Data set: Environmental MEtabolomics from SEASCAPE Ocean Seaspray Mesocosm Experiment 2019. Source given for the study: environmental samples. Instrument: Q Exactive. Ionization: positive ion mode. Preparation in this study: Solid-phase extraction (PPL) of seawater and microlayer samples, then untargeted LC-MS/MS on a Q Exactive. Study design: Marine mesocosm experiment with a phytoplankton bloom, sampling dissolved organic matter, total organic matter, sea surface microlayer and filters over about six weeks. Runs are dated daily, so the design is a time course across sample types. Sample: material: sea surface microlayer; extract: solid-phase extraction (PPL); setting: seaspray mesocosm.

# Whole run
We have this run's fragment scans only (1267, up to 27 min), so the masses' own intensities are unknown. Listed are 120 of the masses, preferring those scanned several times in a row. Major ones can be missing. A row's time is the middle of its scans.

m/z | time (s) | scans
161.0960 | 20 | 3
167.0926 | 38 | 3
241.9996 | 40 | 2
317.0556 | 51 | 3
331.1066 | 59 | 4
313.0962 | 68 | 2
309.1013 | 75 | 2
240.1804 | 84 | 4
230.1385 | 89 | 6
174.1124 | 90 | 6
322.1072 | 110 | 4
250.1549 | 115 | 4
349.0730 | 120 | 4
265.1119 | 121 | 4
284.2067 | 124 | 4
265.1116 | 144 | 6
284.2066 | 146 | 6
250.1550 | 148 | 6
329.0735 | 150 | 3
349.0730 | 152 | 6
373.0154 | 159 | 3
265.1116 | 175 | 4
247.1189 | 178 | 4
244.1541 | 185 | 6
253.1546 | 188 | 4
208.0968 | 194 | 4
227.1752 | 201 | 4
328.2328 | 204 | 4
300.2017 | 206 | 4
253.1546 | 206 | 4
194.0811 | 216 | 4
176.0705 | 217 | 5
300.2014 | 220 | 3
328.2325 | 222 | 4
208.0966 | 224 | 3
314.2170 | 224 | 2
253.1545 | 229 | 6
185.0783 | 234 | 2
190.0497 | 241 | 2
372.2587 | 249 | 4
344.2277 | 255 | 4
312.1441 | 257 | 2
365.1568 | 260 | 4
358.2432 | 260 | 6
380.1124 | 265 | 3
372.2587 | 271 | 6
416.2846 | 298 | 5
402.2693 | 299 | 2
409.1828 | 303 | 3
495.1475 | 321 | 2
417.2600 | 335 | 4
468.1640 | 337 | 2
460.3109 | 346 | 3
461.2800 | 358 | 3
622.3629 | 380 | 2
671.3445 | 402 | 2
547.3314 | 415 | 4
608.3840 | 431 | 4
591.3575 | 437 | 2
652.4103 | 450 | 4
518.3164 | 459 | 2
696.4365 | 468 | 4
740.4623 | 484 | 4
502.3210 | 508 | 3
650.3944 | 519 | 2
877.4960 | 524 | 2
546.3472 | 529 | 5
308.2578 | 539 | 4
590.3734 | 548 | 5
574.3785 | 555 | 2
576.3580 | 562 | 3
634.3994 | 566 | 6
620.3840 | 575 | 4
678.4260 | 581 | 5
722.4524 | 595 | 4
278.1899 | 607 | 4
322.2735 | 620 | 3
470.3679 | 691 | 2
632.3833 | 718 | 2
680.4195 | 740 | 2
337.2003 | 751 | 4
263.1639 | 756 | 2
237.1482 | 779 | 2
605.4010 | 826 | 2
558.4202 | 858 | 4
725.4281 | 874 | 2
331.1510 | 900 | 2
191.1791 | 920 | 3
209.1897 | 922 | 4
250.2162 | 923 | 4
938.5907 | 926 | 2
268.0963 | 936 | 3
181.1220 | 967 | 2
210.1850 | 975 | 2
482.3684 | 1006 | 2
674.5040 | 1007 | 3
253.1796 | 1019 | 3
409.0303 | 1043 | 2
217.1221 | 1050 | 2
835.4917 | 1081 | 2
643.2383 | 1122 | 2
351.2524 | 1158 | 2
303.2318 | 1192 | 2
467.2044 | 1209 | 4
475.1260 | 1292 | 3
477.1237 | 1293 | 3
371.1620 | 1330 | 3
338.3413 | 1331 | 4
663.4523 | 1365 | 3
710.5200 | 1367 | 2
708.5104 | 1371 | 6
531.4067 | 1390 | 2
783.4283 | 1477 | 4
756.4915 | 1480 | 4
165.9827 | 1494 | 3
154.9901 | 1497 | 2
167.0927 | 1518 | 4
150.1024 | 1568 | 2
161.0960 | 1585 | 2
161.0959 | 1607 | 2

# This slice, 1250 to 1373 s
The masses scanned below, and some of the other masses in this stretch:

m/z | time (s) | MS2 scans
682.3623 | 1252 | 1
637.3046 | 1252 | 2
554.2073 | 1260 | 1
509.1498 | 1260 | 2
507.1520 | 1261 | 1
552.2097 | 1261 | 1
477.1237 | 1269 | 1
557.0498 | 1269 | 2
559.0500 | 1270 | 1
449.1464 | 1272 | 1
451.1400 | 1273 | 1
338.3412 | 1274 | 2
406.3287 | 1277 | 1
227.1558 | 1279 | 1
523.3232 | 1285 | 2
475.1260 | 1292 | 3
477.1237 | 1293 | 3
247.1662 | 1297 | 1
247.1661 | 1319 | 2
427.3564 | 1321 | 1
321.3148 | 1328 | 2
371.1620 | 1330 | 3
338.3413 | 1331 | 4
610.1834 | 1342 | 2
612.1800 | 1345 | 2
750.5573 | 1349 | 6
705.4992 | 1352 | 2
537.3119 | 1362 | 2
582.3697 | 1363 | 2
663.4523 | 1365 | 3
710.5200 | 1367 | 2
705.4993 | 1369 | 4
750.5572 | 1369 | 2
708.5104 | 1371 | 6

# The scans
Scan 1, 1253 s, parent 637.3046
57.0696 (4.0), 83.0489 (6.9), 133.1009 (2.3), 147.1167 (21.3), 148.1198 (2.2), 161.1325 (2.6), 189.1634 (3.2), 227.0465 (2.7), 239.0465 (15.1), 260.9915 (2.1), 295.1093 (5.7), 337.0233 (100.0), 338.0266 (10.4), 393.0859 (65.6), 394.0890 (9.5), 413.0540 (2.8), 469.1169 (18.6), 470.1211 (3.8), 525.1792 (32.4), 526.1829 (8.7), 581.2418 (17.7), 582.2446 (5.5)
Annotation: Likely formula C33H50O8P2 ([M+H]+, ion C33H51O8P2+). Class: Organic phosphoric acids and derivatives.
Ranked candidates for C33H50O8P2 [M+H]+: CC(C)(C)c1ccc(OP2(=O)OCC3(CO2)COP(=O)(Oc2ccc(C(C)(C)C)cc2C(C)(C)C)OC3)c(C(C)(C)C)c1, p=0.48; something else, p=0.52
Peak formulas, by exact mass: m/z 57.0696 C4H9+; m/z 83.0489 C5H7O+; m/z 147.1167 C11H15+; m/z 239.0465 C11H12O4P+; m/z 295.1093 C15H20O4P+; m/z 337.0233 C11H15O8P2+; m/z 393.0859 C15H23O8P2+; m/z 469.1169 C21H27O8P2+ loss of C12H24; m/z 525.1792 C25H35O8P2+ loss of C8H16; m/z 581.2418 C29H43O8P2+ loss of C4H8

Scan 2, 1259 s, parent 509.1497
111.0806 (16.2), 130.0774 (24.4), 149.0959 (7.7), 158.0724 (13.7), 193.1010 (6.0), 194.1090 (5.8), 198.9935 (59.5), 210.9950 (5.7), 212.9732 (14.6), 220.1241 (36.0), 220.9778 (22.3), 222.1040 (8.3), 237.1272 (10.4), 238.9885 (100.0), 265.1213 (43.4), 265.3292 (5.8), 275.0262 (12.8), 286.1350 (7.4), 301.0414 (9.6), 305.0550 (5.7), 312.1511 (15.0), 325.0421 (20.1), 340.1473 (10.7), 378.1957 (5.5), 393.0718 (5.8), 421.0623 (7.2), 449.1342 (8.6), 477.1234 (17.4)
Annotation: Likely calcium adduct ion: CaC15H32N3O12Na+.

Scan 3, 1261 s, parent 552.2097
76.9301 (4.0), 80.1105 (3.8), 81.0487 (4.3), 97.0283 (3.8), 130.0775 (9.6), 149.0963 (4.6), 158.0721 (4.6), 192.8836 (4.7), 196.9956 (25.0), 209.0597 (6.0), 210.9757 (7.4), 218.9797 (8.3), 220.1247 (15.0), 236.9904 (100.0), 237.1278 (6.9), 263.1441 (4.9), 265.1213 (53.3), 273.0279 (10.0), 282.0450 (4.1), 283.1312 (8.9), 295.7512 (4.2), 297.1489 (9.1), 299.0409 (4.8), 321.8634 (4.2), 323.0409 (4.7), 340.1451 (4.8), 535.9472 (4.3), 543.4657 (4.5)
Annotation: Ranked ion formulas (unconfirmed): C25H35N3O9P+ 0.18.

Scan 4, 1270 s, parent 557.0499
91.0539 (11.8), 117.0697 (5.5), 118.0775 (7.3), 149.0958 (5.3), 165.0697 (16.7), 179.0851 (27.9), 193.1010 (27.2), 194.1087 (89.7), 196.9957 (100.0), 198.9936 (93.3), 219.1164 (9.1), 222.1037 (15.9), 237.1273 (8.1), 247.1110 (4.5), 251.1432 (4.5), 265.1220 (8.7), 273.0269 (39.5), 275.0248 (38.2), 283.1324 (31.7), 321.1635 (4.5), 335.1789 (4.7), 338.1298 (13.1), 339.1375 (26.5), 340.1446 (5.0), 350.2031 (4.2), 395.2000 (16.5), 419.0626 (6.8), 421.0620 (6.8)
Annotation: Small ions: 149.0958 C10H13O+, 117.0697 C9H9+, 91.0539 C7H7+.

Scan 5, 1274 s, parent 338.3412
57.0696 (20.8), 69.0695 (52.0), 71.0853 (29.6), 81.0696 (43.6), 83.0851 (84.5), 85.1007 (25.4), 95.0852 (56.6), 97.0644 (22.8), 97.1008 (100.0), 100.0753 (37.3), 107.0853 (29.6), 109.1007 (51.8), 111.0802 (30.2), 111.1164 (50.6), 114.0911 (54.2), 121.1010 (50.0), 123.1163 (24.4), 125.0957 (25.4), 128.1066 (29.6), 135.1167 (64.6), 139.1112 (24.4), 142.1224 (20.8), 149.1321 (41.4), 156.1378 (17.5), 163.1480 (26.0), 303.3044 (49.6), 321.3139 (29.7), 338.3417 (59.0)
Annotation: Likely formula C22H43NO ([M+H]+, ion C22H44NO+). Class: Fatty Acyls.
Peak formulas, by exact mass: m/z 57.0696 C4H9+; m/z 69.0695 C5H9+; m/z 71.0853 C5H11+; m/z 81.0696 C6H9+; m/z 83.0851 C6H11+; m/z 85.1007 C6H13+; m/z 95.0852 C7H11+; m/z 97.0644 C6H9O+; m/z 97.1008 C7H13+; m/z 100.0753 C5H10NO+; m/z 107.0853 C8H11+; m/z 109.1007 C8H13+; m/z 111.0802 C7H11O+; m/z 111.1164 C8H15+; m/z 114.0911 C6H12NO+; m/z 121.1010 C9H13+; m/z 123.1163 C9H15+; m/z 125.0957 C8H13O+; m/z 128.1066 C7H14NO+; m/z 135.1167 C10H15+; m/z 139.1112 C9H15O+ loss of C13H29N; m/z 142.1224 C8H16NO+ loss of C14H28; m/z 149.1321 C11H17+; m/z 156.1378 C9H18NO+ loss of C13H26; m/z 163.1480 C12H19+; m/z 303.3044 C22H39+ loss of H2O + NH3; m/z 321.3139 C22H41O+ loss of NH3; m/z 338.3417 C22H44NO+ (precursor)

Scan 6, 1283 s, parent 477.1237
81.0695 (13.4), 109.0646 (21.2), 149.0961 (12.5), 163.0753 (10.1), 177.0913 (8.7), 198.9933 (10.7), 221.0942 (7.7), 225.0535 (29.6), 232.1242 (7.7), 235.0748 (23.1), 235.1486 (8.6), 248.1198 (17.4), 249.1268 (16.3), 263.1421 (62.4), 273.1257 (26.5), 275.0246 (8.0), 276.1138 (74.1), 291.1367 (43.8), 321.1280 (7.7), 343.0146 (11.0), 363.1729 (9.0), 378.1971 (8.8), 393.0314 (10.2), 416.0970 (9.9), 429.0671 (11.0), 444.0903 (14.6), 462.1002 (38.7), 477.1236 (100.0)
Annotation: Ranked ion formulas (unconfirmed): C30H22O4P+ 0.20. Small ions: 149.0961 C10H13O+, 109.0646 C7H9O+, 81.0695 C6H9+.

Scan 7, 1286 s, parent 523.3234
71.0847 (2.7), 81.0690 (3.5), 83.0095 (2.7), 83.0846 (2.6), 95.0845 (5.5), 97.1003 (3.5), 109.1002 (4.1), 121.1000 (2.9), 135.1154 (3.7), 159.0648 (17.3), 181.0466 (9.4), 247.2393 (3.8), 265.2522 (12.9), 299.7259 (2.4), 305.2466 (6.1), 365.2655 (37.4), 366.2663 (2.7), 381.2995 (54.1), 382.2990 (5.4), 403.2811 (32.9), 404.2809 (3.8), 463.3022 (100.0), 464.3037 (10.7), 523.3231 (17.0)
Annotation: Likely formula C27H48O8 ([M+Na]+, ion C27H48NaO8+).
Peak formulas, by exact mass: m/z 95.0845 C7H11+; m/z 109.1002 C8H13+; m/z 159.0648 C7H11O4+; m/z 181.0466 C7H10NaO4+; m/z 265.2522 C18H33O+; m/z 305.2466 C20H33O2+; m/z 365.2655 C20H38NaO4+ loss of C7H10O4; m/z 381.2995 C23H41O4+ loss of C4H7NaO4; m/z 403.2811 C23H40NaO4+ loss of C4H8O4; m/z 463.3022 C25H44NaO6+ loss of C2H4O2; m/z 523.3231 C27H48NaO8+ (precursor)

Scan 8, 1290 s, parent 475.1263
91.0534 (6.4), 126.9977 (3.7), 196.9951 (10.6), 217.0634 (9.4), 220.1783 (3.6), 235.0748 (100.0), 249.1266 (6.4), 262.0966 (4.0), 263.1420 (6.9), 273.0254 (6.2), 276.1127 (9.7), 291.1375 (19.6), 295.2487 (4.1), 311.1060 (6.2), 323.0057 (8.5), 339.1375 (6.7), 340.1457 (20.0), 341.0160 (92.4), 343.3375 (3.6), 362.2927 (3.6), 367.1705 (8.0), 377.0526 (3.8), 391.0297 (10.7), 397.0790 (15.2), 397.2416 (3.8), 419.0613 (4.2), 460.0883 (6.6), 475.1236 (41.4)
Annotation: Best ion formula, uncertain: C28H28BrO2+.
Peak formulas, by exact mass: m/z 91.0534 C7H7+; m/z 196.9951 C9H10Br+; m/z 217.0634 C16H9O+; m/z 235.0748 C16H11O2+; m/z 249.1266 C18H17O+; m/z 263.1420 C19H19O+; m/z 291.1375 C20H19O2+ loss of C8H9Br; m/z 311.1060 C22H15O2+ loss of C6H13Br; m/z 323.0057 C18H12BrO+ loss of C10H16O; m/z 339.1375 C24H19O2+ loss of C4H9Br; m/z 340.1457 C24H20O2+•; m/z 341.0160 C18H14BrO2+ loss of C10H14; m/z 397.0790 C22H22BrO2+ loss of C6H6; m/z 475.1236 C28H28BrO2+ (precursor)

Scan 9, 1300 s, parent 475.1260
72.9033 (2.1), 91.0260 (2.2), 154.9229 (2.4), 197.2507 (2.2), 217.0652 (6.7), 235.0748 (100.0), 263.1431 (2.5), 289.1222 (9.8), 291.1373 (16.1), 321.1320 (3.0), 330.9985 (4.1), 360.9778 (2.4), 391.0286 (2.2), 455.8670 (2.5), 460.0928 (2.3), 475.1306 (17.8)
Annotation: Ranked ion formulas (unconfirmed): C23H24ClN2O7+ 0.10.

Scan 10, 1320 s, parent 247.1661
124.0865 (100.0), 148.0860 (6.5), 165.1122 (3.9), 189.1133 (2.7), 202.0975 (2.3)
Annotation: Best ion formula, uncertain: C12H19N6+.
Peak formulas, by exact mass: m/z 124.0865 C6H10N3+ loss of C6H9N3; m/z 148.0860 C8H10N3+ loss of C4H9N3

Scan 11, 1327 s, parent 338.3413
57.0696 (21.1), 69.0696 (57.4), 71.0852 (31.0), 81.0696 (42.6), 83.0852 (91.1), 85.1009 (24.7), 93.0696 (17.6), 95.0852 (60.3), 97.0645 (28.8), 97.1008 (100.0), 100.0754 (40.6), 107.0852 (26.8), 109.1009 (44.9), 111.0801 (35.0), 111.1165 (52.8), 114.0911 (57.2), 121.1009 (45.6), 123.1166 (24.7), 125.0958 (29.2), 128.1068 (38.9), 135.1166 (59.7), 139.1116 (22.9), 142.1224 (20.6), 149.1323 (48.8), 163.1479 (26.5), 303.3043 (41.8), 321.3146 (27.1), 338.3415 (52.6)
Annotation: Likely formula C22H43NO ([M+H]+, ion C22H44NO+). Class: Fatty Acyls.
Peak formulas, by exact mass: m/z 57.0696 C4H9+; m/z 69.0696 C5H9+; m/z 71.0852 C5H11+; m/z 81.0696 C6H9+; m/z 83.0852 C6H11+; m/z 85.1009 C6H13+; m/z 93.0696 C7H9+; m/z 95.0852 C7H11+; m/z 97.0645 C6H9O+; m/z 97.1008 C7H13+; m/z 100.0754 C5H10NO+; m/z 107.0852 C8H11+; m/z 109.1009 C8H13+; m/z 111.0801 C7H11O+; m/z 111.1165 C8H15+; m/z 114.0911 C6H12NO+; m/z 121.1009 C9H13+; m/z 123.1166 C9H15+; m/z 125.0958 C8H13O+; m/z 128.1068 C7H14NO+; m/z 135.1166 C10H15+; m/z 139.1116 C9H15O+ loss of C13H29N; m/z 142.1224 C8H16NO+ loss of C14H28; m/z 149.1323 C11H17+; m/z 163.1479 C12H19+; m/z 303.3043 C22H39+ loss of H2O + NH3; m/z 321.3146 C22H41O+ loss of NH3; m/z 338.3415 C22H44NO+ (precursor)

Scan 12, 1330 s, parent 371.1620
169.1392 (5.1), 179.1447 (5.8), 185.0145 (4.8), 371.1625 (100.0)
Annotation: Reads as siloxane background ion. This scan alone may not settle the call.

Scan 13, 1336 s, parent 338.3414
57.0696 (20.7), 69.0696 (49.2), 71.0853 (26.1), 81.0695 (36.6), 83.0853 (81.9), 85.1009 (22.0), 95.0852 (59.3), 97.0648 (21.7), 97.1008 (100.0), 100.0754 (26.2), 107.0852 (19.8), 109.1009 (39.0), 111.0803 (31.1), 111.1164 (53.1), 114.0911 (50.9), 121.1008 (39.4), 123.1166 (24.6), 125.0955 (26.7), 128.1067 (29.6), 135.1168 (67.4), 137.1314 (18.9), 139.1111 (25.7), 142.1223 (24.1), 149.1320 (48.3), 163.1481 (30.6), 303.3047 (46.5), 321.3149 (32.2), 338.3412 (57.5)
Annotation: Likely formula C22H43NO ([M+H]+, ion C22H44NO+).
Peak formulas, by exact mass: m/z 57.0696 C4H9+; m/z 69.0696 C5H9+; m/z 71.0853 C5H11+; m/z 81.0695 C6H9+; m/z 83.0853 C6H11+; m/z 85.1009 C6H13+; m/z 95.0852 C7H11+; m/z 97.0648 C6H9O+; m/z 97.1008 C7H13+; m/z 100.0754 C5H10NO+; m/z 107.0852 C8H11+; m/z 109.1009 C8H13+; m/z 111.0803 C7H11O+; m/z 111.1164 C8H15+; m/z 114.0911 C6H12NO+; m/z 121.1008 C9H13+; m/z 123.1166 C9H15+; m/z 125.0955 C8H13O+; m/z 128.1067 C7H14NO+; m/z 135.1168 C10H15+; m/z 137.1314 C10H17+; m/z 139.1111 C9H15O+ loss of C13H29N; m/z 142.1223 C8H16NO+ loss of C14H28; m/z 149.1320 C11H17+; m/z 163.1481 C12H19+; m/z 303.3047 C22H39+ loss of H2O + NH3; m/z 321.3149 C22H41O+ loss of NH3; m/z 338.3412 C22H44NO+ (precursor)

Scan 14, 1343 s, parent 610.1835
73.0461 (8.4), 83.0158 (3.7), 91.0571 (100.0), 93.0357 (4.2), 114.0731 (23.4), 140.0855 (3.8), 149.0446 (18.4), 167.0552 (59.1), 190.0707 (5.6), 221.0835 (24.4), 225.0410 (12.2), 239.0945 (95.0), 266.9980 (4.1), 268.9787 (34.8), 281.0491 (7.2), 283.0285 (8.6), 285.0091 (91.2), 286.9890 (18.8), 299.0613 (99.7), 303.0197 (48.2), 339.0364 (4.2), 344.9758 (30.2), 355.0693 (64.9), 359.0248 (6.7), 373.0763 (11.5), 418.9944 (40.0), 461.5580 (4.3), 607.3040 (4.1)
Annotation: Reads as siloxane background ion.

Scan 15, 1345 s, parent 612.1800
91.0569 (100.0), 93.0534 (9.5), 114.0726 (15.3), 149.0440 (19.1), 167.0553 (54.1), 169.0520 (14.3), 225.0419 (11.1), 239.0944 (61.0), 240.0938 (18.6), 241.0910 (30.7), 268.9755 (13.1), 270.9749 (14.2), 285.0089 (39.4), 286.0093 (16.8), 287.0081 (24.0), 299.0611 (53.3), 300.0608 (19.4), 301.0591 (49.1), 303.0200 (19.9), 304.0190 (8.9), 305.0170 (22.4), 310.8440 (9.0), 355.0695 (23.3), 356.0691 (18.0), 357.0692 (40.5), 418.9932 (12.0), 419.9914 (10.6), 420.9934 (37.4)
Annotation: Small ions: 149.0440 C5H9O5+.

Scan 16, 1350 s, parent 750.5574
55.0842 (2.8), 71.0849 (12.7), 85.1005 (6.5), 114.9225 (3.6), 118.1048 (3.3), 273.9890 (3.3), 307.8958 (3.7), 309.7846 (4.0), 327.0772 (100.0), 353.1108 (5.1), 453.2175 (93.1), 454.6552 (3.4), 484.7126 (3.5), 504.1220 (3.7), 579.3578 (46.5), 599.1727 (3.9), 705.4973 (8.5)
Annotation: Small ions: 85.1005 C6H13+, 71.0849 C5H11+.

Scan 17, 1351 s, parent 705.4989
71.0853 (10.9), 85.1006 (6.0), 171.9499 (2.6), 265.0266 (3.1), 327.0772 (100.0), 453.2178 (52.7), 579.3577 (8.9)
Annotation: Best ion formula, uncertain: C45H70O4P+.
Ranked candidates for C45H69O4P [M+H]+: tris(2-nonylphenyl) phosphate, CCCCCCCCCc1ccccc1OP(=O)(Oc1ccccc1CCCCCCCCC)Oc1ccccc1CCCCCCCCC, p=0.09; tris[2-(7-methyloctyl)phenyl] phosphate, CC(C)CCCCCCc1ccccc1OP(=O)(Oc1ccccc1CCCCCCC(C)C)Oc1ccccc1CCCCCCC(C)C, p=0.07; tris(4-nonylphenyl) phosphate, CCCCCCCCCc1ccc(OP(=O)(Oc2ccc(CCCCCCCCC)cc2)Oc2ccc(CCCCCCCCC)cc2)cc1, p=0.07; CCCCCCC(C)(C)c1ccc(OP(=O)(Oc2ccc(C(C)(C)CCCCCC)cc2)Oc2ccc(C(C)(C)CCCCCC)cc2)cc1 (in silico), p=0.04; something else, p=0.73
Peak formulas, by exact mass: m/z 71.0853 C5H11+; m/z 85.1006 C6H13+; m/z 327.0772 C18H16O4P+; m/z 453.2178 C27H34O4P+; m/z 579.3577 C36H52O4P+ loss of C9H18

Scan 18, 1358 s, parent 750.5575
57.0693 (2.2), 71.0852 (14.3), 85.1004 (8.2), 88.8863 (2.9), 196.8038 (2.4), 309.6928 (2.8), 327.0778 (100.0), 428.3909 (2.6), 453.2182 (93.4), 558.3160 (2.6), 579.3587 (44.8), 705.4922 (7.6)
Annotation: Ranked ion formulas (unconfirmed): C47H77NO4P+ 0.23. Small ions: 85.1004 C6H13+, 71.0852 C5H11+.

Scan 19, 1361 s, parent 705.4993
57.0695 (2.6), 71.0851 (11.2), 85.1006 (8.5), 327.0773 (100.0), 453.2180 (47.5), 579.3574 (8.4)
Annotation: Best ion formula, uncertain: C45H70O4P+. Class: Organic phosphoric acids and derivatives.
Ranked candidates for C45H69O4P [M+H]+: tris(2-nonylphenyl) phosphate, CCCCCCCCCc1ccccc1OP(=O)(Oc1ccccc1CCCCCCCCC)Oc1ccccc1CCCCCCCCC, p=0.09; tris[2-(7-methyloctyl)phenyl] phosphate, CC(C)CCCCCCc1ccccc1OP(=O)(Oc1ccccc1CCCCCCC(C)C)Oc1ccccc1CCCCCCC(C)C, p=0.07; tris(4-nonylphenyl) phosphate, CCCCCCCCCc1ccc(OP(=O)(Oc2ccc(CCCCCCCCC)cc2)Oc2ccc(CCCCCCCCC)cc2)cc1, p=0.07; CCCCCCC(C)(C)c1ccc(OP(=O)(Oc2ccc(C(C)(C)CCCCCC)cc2)Oc2ccc(C(C)(C)CCCCCC)cc2)cc1 (in silico), p=0.04; something else, p=0.73
Peak formulas, by exact mass: m/z 71.0851 C5H11+; m/z 85.1006 C6H13+; m/z 327.0773 C18H16O4P+; m/z 453.2180 C27H34O4P+; m/z 579.3574 C36H52O4P+ loss of C9H18

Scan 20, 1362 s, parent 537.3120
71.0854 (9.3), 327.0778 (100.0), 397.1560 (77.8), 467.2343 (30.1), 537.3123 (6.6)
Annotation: Likely formula C33H45O4P ([M+H]+, ion C33H46O4P+).
Ranked candidates for C33H45O4P [M+H]+: tris[4-(2-methylbutan-2-yl)phenyl] phosphate, CCC(C)(C)c1ccc(OP(=O)(Oc2ccc(C(C)(C)CC)cc2)Oc2ccc(C(C)(C)CC)cc2)cc1, p=0.49; tris[2-(2-methylbutan-2-yl)phenyl] phosphate, CCC(C)(C)c1ccccc1OP(=O)(Oc1ccccc1C(C)(C)CC)Oc1ccccc1C(C)(C)CC, p=0.05; something else, p=0.46
Peak formulas, by exact mass: m/z 71.0854 C5H11+; m/z 327.0778 C18H16O4P+; m/z 397.1560 C23H26O4P+ loss of C10H20; m/z 467.2343 C28H36O4P+ loss of C5H10; m/z 537.3123 C33H46O4P+ (precursor)

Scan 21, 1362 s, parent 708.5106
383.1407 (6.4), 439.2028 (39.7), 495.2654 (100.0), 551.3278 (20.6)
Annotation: Ranked ion formulas (unconfirmed): C44H71NO4P+ 0.16.

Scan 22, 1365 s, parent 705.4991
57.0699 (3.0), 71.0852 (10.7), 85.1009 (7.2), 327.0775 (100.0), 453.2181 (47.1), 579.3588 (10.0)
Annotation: Best ion formula, uncertain: C45H70O4P+. Class: Organic phosphoric acids and derivatives.
Ranked candidates for C45H69O4P [M+H]+: tris(2-nonylphenyl) phosphate, CCCCCCCCCc1ccccc1OP(=O)(Oc1ccccc1CCCCCCCCC)Oc1ccccc1CCCCCCCCC, p=0.09; tris[2-(7-methyloctyl)phenyl] phosphate, CC(C)CCCCCCc1ccccc1OP(=O)(Oc1ccccc1CCCCCCC(C)C)Oc1ccccc1CCCCCCC(C)C, p=0.07; tris(4-nonylphenyl) phosphate, CCCCCCCCCc1ccc(OP(=O)(Oc2ccc(CCCCCCCCC)cc2)Oc2ccc(CCCCCCCCC)cc2)cc1, p=0.07; CCCCCCC(C)(C)c1ccc(OP(=O)(Oc2ccc(C(C)(C)CCCCCC)cc2)Oc2ccc(C(C)(C)CCCCCC)cc2)cc1 (in silico), p=0.04; something else, p=0.73
Peak formulas, by exact mass: m/z 71.0852 C5H11+; m/z 85.1009 C6H13+; m/z 327.0775 C18H16O4P+; m/z 453.2181 C27H34O4P+; m/z 579.3588 C36H52O4P+ loss of C9H18

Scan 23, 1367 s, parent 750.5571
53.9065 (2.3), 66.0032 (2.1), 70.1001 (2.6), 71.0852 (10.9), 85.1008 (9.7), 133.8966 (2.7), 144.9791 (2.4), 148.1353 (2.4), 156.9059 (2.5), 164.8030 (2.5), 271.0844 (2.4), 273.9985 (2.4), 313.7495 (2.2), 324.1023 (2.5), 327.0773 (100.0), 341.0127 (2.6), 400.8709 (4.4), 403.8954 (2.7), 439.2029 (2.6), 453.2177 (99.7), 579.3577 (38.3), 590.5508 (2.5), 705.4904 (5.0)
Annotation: Small ions: 85.1008 C6H13+, 71.0852 C5H11+.

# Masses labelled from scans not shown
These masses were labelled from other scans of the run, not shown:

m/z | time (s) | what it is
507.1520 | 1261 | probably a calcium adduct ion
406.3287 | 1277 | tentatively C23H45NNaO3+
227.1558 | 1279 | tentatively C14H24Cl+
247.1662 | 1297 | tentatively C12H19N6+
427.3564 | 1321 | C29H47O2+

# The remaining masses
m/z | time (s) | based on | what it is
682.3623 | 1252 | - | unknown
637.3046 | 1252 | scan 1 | probably C33H50O8P2 [M+H]+
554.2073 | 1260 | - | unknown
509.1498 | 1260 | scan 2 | probably a calcium adduct ion
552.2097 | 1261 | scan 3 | unknown
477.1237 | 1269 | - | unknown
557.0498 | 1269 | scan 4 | unknown
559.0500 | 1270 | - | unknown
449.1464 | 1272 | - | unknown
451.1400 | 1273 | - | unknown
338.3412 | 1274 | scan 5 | probably C22H43NO [M+H]+
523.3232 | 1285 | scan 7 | probably C27H48O8 [M+Na]+
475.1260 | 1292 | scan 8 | tentatively C28H28BrO2+
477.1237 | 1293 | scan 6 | unknown
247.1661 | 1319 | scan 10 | tentatively C12H19N6+
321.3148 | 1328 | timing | probably [M+H-NH3]+ of the molecule that gives 338.3413 (C22H43NO)
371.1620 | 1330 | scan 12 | probably a siloxane background ion
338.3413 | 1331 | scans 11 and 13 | probably C22H43NO [M+H]+
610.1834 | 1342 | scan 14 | probably a siloxane background ion
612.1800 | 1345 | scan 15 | unknown
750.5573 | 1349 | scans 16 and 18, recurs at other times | unknown (perhaps background, or a peak's tail)
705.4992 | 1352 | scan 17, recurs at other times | tentatively C45H70O4P+ (perhaps background, or a peak's tail)
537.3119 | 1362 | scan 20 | probably C33H45O4P [M+H]+
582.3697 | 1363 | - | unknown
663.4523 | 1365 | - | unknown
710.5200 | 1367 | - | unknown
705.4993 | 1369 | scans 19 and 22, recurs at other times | tentatively C45H70O4P+ (perhaps background, or a peak's tail)
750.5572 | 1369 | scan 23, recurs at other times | unknown (perhaps background, or a peak's tail)
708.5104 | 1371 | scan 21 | unknown

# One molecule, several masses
- At 1331 s, 2 masses probably come from one molecule, C22H43NO: 338.3413 [M+H]+ and 321.3148 [M+H-NH3]+.